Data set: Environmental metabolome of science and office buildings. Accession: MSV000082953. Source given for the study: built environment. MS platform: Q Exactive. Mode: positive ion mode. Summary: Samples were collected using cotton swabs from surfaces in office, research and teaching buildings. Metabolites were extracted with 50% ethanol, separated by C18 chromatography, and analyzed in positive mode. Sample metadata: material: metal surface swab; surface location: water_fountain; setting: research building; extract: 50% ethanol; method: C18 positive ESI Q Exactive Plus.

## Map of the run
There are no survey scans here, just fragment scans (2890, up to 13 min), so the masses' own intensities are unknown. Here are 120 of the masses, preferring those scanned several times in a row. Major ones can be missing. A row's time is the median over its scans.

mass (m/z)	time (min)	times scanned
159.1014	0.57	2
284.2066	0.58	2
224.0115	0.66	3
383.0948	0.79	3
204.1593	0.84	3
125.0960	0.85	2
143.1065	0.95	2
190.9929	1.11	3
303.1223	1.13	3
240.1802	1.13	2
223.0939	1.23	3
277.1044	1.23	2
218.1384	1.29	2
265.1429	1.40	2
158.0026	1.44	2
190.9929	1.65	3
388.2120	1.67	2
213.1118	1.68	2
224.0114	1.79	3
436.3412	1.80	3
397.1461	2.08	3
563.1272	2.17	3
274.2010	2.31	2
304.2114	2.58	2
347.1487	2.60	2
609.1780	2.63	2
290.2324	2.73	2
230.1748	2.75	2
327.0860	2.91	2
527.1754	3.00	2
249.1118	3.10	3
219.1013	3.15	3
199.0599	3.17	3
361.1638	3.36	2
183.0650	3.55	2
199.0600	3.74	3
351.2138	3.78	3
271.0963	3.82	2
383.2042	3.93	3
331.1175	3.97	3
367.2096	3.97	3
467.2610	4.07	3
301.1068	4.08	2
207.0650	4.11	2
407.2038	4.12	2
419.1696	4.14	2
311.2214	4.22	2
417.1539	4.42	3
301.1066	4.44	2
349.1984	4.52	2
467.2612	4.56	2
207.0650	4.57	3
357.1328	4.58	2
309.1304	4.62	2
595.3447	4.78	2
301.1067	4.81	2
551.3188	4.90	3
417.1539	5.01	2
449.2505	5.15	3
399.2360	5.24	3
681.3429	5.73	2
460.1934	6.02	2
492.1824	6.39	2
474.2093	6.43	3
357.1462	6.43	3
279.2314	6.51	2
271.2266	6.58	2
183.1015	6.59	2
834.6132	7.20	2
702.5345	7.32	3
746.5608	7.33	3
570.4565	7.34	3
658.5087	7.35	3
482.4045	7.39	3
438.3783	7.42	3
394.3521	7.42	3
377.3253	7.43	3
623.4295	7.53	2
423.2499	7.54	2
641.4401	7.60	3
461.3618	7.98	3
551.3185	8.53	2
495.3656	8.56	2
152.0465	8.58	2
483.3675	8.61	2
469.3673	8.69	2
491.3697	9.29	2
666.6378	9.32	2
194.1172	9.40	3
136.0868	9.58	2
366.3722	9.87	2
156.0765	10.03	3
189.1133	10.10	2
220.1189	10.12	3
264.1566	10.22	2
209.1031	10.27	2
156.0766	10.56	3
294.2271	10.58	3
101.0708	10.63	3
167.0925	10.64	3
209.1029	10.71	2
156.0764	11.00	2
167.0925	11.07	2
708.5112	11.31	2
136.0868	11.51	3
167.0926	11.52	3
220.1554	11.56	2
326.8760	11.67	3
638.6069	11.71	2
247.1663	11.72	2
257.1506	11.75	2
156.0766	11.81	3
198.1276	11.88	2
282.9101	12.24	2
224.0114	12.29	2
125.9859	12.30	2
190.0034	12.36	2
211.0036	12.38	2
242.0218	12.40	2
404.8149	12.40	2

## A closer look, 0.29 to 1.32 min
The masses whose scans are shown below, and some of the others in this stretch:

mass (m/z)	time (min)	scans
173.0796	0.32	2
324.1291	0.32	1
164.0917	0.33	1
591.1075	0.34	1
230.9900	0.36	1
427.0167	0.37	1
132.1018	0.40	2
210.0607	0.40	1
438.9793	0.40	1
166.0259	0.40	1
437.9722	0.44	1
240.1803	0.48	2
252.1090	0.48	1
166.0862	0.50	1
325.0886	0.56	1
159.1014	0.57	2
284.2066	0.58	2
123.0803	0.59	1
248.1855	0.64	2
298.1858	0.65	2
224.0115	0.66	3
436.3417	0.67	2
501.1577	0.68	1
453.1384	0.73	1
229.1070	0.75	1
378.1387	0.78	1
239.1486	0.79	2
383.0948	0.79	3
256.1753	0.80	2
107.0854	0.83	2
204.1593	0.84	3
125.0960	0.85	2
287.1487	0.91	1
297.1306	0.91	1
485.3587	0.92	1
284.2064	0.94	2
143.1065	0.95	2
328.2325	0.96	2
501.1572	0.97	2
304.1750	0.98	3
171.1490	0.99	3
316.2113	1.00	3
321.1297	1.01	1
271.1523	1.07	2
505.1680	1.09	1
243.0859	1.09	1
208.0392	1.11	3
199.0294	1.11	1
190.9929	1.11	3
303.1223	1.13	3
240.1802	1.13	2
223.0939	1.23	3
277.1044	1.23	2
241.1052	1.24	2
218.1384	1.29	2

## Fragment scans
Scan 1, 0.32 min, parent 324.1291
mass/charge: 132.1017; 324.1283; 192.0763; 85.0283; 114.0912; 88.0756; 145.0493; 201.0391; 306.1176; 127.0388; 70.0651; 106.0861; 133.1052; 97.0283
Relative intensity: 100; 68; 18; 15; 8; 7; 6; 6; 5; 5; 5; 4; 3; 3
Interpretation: Candidate ion formulas, none certain: C12H22NO9+, score 0.83. Top candidate: [M+H]+ of C12H21NO9. If C12H22NO9+: fragments: 306.1176 C12H20NO8+, 145.0493 C6H9O4+, 132.1017 C6H14NO2+, 127.0388 C6H7O3+, 114.0912 C6H12NO+, 88.0756 C4H10NO+, 85.0283 C4H5O2+, 70.0651 C4H8N+.

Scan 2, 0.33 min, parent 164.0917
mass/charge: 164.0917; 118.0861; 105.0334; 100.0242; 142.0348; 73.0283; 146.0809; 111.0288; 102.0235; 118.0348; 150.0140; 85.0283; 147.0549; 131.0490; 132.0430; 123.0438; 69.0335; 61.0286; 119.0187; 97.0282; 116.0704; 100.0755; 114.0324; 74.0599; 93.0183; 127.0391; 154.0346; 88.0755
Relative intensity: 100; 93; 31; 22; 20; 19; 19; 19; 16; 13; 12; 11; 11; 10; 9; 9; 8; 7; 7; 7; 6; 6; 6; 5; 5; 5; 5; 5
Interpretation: [M+H]+ of C6H13NO4; best candidate, uncertain: Bicine, O=C(O)CN(CCO)CCO.

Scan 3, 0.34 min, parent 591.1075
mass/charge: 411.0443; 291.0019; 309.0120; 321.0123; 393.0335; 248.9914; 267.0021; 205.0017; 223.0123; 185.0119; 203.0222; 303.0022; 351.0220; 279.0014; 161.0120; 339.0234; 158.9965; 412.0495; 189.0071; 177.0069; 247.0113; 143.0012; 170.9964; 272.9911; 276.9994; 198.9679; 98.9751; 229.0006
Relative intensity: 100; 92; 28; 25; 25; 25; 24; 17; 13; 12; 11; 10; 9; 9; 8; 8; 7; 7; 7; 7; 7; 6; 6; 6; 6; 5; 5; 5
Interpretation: Losses from the precursor: C6H12O6 to 411.0443, C12H20O10 to 267.0021.

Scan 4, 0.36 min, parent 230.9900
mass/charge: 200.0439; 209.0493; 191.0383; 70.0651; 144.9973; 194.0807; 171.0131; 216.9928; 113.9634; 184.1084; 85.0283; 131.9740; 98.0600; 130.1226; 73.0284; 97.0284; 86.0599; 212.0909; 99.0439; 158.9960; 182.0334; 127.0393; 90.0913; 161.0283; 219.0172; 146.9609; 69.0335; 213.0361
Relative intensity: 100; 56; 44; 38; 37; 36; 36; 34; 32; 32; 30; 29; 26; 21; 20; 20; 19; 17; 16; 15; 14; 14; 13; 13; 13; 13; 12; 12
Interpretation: Fragments with one fitting formula: 73.0284 C3H5O2+.

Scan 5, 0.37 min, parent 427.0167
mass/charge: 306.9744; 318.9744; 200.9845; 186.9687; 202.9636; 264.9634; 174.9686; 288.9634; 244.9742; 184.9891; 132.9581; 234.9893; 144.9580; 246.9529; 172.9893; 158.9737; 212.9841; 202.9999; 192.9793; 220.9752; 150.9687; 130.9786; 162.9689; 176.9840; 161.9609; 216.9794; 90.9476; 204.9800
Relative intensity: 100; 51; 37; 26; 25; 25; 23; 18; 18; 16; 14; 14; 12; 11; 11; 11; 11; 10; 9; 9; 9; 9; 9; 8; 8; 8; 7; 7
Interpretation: Reads as inorganic or metal-containing ion. Estimated probability 0.80.

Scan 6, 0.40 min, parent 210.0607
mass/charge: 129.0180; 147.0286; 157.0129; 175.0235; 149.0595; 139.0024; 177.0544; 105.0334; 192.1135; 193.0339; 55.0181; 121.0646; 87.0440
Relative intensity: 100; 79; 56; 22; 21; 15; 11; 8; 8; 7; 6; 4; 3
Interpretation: [M+NH4]+ of C6H8O7, probably Citric acid, O=C(O)CC(O)(CC(=O)O)C(=O)O. Estimated probability 0.89.
Fragment ions:
55.0181: C3H3O+
129.0180: C5H5O4+
147.0286: C5H7O5+
157.0129: C6H5O5+
175.0235: C6H7O6+
193.0339: C6H9O7+
Ranked candidates for C6H8O7 [M+NH4]+:
Citric acid, O=C(O)CC(O)(CC(=O)O)C(=O)O, p=0.89
none of these, p=0.11

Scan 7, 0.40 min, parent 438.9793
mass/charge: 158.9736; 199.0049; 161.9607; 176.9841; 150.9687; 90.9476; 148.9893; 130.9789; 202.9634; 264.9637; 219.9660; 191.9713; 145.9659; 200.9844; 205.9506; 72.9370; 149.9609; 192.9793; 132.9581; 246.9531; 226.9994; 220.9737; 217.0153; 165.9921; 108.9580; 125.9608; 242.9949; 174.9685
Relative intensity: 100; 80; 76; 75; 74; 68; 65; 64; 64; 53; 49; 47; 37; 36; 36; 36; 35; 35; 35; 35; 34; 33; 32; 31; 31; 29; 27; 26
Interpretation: Reads as inorganic or metal-containing ion. Estimated probability 0.80.

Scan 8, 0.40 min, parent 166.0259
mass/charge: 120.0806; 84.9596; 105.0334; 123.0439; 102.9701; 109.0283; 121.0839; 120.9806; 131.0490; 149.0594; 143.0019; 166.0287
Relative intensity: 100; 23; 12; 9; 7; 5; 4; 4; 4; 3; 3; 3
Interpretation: No annotation.

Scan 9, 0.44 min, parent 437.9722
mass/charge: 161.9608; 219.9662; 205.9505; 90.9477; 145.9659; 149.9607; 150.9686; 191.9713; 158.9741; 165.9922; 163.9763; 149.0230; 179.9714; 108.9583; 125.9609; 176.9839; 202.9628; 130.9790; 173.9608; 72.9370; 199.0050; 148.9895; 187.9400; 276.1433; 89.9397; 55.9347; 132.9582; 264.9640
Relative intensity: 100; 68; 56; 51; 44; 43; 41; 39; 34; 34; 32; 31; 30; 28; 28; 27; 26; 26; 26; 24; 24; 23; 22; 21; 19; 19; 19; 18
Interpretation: Reads as inorganic or metal-containing ion. Estimated probability 0.80.

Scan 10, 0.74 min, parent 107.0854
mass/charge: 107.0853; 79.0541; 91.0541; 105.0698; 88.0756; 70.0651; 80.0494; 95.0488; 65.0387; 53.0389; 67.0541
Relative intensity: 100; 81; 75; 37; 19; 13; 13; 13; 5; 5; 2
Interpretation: Losses from the precursor: C2H4 to 79.0541. Fragments with one fitting formula: 105.0698 C8H9+, 91.0541 C7H7+, 79.0541 C6H7+, 65.0387 C5H5+, 53.0389 C4H5+. Often a marker: 91.0541 (benzyl or tropylium); isomers are possible.

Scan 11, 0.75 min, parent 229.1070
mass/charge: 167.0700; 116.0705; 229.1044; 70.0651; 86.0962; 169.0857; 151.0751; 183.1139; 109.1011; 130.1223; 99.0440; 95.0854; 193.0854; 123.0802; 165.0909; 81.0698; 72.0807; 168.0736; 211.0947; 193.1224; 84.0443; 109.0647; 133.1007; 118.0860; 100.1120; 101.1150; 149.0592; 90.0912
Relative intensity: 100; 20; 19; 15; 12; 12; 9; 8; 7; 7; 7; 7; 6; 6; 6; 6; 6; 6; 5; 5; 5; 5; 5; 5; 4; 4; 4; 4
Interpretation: Losses from the precursor: C2H4O2 to 169.0857. Fragments with one fitting formula: 165.0909 C10H13O2+, 123.0802 C8H11O+, 109.1011 C8H13+, 99.0440 C5H7O2+, 95.0854 C7H11+, 86.0962 C5H12N+, 84.0443 C4H6NO+, 81.0698 C6H9+, 72.0807 C4H10N+, 70.0651 C4H8N+.

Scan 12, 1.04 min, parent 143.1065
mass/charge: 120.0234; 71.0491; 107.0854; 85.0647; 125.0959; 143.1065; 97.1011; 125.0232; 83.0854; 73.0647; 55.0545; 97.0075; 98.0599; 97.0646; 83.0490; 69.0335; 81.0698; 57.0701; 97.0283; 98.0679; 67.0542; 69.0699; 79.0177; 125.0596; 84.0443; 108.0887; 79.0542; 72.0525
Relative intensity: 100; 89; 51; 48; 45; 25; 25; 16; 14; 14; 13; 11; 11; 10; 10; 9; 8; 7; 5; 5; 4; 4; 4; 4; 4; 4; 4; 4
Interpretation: Ion C8H15O2+, likely [M+H]+ of C8H14O2; structure open. Estimated probability 0.85.
Fragment ions:
55.0545: C4H7+
57.0701: C4H9+
67.0542: C5H7+
69.0335: C4H5O+
69.0699: C5H9+
71.0491: C4H7O+
73.0647: C4H9O+
81.0698: C6H9+
83.0490: C5H7O+
83.0854: C6H11+
85.0647: C5H9O+
97.0646: C6H9O+
97.1011: C7H13+
107.0854: C8H11+
125.0959: C8H13O+
143.1065: precursor

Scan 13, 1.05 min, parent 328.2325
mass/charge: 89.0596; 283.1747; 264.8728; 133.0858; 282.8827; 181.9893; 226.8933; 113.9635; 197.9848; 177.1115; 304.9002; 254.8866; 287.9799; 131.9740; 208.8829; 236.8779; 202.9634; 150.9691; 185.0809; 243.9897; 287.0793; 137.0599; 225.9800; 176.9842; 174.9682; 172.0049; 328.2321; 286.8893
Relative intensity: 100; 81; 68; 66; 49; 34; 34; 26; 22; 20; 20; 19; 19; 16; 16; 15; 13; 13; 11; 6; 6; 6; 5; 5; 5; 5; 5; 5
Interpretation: Tentative composition C14H34NO7+. Much of the strong signal is not assigned to this ion.

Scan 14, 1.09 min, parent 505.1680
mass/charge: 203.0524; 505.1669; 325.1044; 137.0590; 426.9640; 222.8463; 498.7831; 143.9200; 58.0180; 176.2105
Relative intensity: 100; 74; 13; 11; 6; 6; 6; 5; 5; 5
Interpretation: [M+Na]+ of C23H30O11; a weak lead is Hovetrichoside A, COc1cc(C(CO)C(OC2OC(CO)C(O)C(O)C2O)c2ccc(O)c(OC)c2)ccc1O or something close to it. Estimated probability 0.59. Class: Stilbenes.
Fragment ions:
137.0590: C8H9O2+
203.0524: C6H12NaO6+
325.1044: C17H18NaO5+
505.1669: precursor

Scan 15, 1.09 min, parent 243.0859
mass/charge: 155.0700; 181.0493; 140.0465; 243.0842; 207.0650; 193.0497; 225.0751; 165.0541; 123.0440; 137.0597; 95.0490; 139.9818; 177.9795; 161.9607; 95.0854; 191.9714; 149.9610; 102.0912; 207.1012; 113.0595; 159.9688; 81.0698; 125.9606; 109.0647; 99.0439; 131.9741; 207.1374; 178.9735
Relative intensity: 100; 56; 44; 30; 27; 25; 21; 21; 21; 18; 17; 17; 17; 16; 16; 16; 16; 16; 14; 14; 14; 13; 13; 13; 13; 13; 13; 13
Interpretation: [M+H]+ of C11H14O6; best candidate, uncertain: 2,3-dihydroxy-1-(4-hydroxy-3,5-dimethoxyphenyl)propan-1-one, COc1cc(C(=O)C(O)CO)cc(OC)c1O. Estimated probability 0.53.
Fragment ions:
81.0698: C6H9+
95.0490: C6H7O+
95.0854: C7H11+
99.0439: C5H7O2+
109.0647: C7H9O+
113.0595: C6H9O2+
123.0440: C7H7O2+
137.0597: C8H9O2+
140.0465: C7H8O3+•
155.0700: C8H11O3+
165.0541: C9H9O3+
181.0493: C9H9O4+
193.0497: C10H9O4+
207.0650: C11H11O4+
225.0751: C11H13O5+
243.0842: precursor
Ranked candidates for C11H14O6 [M+H]+:
2,3-dihydroxy-1-(4-hydroxy-3,5-dimethoxyphenyl)propan-1-one, COc1cc(C(=O)C(O)CO)cc(OC)c1O, p=0.53
methyl 2-hydroxy-2-(4-hydroxy-3,5-dimethoxyphenyl)acetate, COC(=O)C(O)c1cc(OC)c(O)c(OC)c1, p=0.03
none of these, p=0.44

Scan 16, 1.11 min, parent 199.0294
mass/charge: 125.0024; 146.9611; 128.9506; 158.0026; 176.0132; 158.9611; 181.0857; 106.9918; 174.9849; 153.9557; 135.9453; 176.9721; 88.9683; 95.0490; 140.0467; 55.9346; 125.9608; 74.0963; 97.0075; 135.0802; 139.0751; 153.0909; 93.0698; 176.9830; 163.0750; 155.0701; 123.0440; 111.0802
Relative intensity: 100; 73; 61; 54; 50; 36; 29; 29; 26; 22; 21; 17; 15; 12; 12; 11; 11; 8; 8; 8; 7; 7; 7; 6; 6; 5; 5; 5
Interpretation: Fragments with one fitting formula: 123.0440 C7H7O2+.

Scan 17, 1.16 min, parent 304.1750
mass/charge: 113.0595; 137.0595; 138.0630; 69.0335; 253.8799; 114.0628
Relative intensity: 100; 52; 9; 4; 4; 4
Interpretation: [M+NH4]+ of C14H22O6, probably C=C(C)C(=O)OCCOCCOCCOC(=O)C(=C)C. Estimated probability 0.76. Class: Carboxylic acids and derivatives.
Fragment ions:
113.0595: C6H9O2+ (*CCOC(=O)C(=C)C)
137.0595: C8H9O2+
Ranked candidates for C14H22O6 [M+NH4]+:
C=C(C)C(=O)OCCOCCOCCOC(=O)C(=C)C, p=0.76
none of these, p=0.24

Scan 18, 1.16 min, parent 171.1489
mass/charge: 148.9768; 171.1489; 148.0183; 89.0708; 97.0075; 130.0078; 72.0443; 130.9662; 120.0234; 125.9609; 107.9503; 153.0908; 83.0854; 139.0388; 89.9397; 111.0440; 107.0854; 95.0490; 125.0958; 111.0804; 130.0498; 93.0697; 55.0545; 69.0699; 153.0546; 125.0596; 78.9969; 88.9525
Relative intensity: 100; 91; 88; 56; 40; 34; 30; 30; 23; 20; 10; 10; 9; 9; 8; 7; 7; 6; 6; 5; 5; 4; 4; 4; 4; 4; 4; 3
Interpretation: Tentative composition C9H19N2O+. This scan alone may not settle the call. Much of the strong signal is not assigned to this ion.

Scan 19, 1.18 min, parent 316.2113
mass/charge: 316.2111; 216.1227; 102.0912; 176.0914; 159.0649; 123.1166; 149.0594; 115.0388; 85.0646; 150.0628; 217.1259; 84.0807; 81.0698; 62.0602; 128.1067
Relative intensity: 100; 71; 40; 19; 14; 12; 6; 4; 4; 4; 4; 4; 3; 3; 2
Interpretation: [M+H]+ of C16H29NO5; best candidate, uncertain: COC(=O)CCC(=O)OCCN1C(C)(C)CC(O)CC1(C)C. Estimated probability 0.64.
Fragment ions:
81.0698: C6H9+
84.0807: C5H10N+
85.0646: C5H9O+
102.0912: C5H12NO+
115.0388: C5H7O3+
123.1166: C9H15+
149.0594: C9H9O2+
159.0649: C7H11O4+
176.0914: C7H14NO4+
216.1227: C10H18NO4+
316.2111: precursor
Ranked candidates for C16H29NO5 [M+H]+:
COC(=O)CCC(=O)OCCN1C(C)(C)CC(O)CC1(C)C, p=0.64
C=C(CC(=O)OC)OOCCN1C(C)(C)CC(O)CC1(C)C, p=0.06
COC(=O)CCC(=O)OCCN1C(C)(C)CCC(O)C1(C)C, p=0.03
none of these, p=0.27

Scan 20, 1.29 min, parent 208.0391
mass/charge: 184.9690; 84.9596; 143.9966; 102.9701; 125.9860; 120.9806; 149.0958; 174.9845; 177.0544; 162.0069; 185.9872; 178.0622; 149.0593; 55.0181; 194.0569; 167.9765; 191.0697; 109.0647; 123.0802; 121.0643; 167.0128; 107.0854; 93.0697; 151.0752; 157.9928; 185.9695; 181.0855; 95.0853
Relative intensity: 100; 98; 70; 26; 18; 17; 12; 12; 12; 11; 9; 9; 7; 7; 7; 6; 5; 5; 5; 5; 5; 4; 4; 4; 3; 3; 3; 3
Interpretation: Fragments with one fitting formula: 55.0181 C3H3O+.

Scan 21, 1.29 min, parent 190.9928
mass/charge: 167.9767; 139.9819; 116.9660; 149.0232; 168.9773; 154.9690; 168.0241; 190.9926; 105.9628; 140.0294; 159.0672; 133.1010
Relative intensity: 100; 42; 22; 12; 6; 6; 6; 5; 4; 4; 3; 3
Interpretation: Reads as inorganic or metal-containing ion. Estimated probability 0.80.

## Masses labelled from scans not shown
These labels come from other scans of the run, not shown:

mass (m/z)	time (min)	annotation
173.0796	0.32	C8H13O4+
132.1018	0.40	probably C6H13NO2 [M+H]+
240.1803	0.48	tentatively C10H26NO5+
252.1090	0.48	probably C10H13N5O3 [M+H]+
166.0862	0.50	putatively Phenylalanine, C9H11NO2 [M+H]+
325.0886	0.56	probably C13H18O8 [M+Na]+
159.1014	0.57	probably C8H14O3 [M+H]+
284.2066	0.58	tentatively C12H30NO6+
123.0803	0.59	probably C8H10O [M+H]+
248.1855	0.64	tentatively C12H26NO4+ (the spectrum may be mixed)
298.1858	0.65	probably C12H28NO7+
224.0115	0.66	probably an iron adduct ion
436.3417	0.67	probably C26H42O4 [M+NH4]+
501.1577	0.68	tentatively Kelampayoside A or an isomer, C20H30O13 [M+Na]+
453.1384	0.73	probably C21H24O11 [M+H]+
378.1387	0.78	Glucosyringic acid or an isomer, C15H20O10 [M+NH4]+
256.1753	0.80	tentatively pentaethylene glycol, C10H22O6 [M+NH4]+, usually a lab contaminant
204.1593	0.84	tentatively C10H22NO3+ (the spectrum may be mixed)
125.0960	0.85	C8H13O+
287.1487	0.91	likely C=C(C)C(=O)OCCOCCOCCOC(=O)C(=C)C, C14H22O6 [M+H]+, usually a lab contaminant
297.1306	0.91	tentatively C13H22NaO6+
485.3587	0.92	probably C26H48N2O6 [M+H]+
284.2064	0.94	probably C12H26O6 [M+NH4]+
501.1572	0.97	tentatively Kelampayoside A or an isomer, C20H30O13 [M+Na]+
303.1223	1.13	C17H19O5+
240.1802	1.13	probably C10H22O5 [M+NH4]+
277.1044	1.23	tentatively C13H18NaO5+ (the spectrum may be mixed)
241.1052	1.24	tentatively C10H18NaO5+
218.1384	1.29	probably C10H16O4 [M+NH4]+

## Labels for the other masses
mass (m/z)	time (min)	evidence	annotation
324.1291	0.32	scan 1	unknown
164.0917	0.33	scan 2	tentatively Bicine, C6H13NO4 [M+H]+, usually a lab contaminant
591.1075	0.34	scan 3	unknown
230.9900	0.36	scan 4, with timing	probably [M+K]+ of the molecule that gives 210.0607 (likely Citric acid)
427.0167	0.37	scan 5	probably an inorganic or metal-containing ion
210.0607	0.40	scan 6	likely Citric acid, C6H8O7 [M+NH4]+
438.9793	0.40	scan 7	probably an inorganic or metal-containing ion
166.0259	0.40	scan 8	unknown
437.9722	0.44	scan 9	probably an inorganic or metal-containing ion
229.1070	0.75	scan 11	unknown
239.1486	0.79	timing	probably [M+H]+ of the molecule that gives 256.1753 (tentatively pentaethylene glycol), usually a lab contaminant
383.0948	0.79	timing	probably [M+Na]+ of the molecule that gives 378.1387 (Glucosyringic acid or an isomer)
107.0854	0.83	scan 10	unknown
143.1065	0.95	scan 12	probably C8H14O2 [M+H]+
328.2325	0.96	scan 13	tentatively C14H34NO7+ (the spectrum may be mixed)
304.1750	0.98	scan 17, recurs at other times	likely C=C(C)C(=O)OCCOCCOCCOC(=O)C(=C)C, C14H22O6 [M+NH4]+, usually a lab contaminant (perhaps background, or a peak's tail)
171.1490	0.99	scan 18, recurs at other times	tentatively C9H19N2O+ (the spectrum may be mixed) (perhaps background, or a peak's tail)
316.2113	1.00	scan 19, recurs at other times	tentatively COC(=O)CCC(=O)OCCN1C(C)(C)CC(O)CC1(C)C, C16H29NO5 [M+H]+, usually a lab contaminant (perhaps background, or a peak's tail)
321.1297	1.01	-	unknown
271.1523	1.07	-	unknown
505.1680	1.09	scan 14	tentatively Hovetrichoside A or an isomer, C23H30O11 [M+Na]+
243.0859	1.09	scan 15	tentatively 2,3-dihydroxy-1-(4-hydroxy-3,5-dimethoxyphenyl)propan-1-one, C11H14O6 [M+H]+
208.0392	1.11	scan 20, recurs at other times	unknown (perhaps background, or a peak's tail)
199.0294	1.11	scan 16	unknown
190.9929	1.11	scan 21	probably an inorganic or metal-containing ion
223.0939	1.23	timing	probably [M+Na]+ of the molecule that gives 218.1384 (C10H16O4)

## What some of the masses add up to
- At 0.40 min, 2 masses probably come from one molecule, likely Citric acid (C6H8O7): 210.0607 [M+NH4]+ and 230.9900 [M+K]+.
- At 0.78 min, 2 masses probably come from one molecule, Glucosyringic acid or an isomer (C15H20O10): 378.1387 [M+NH4]+ and 383.0948 [M+Na]+.
- At 0.80 min, 2 masses probably come from one molecule, tentatively pentaethylene glycol (C10H22O6), usually a lab contaminant: 256.1753 [M+NH4]+ and 239.1486 [M+H]+.
- At 1.29 min, 2 masses probably come from one molecule, C10H16O4: 218.1384 [M+NH4]+ and 223.0939 [M+Na]+.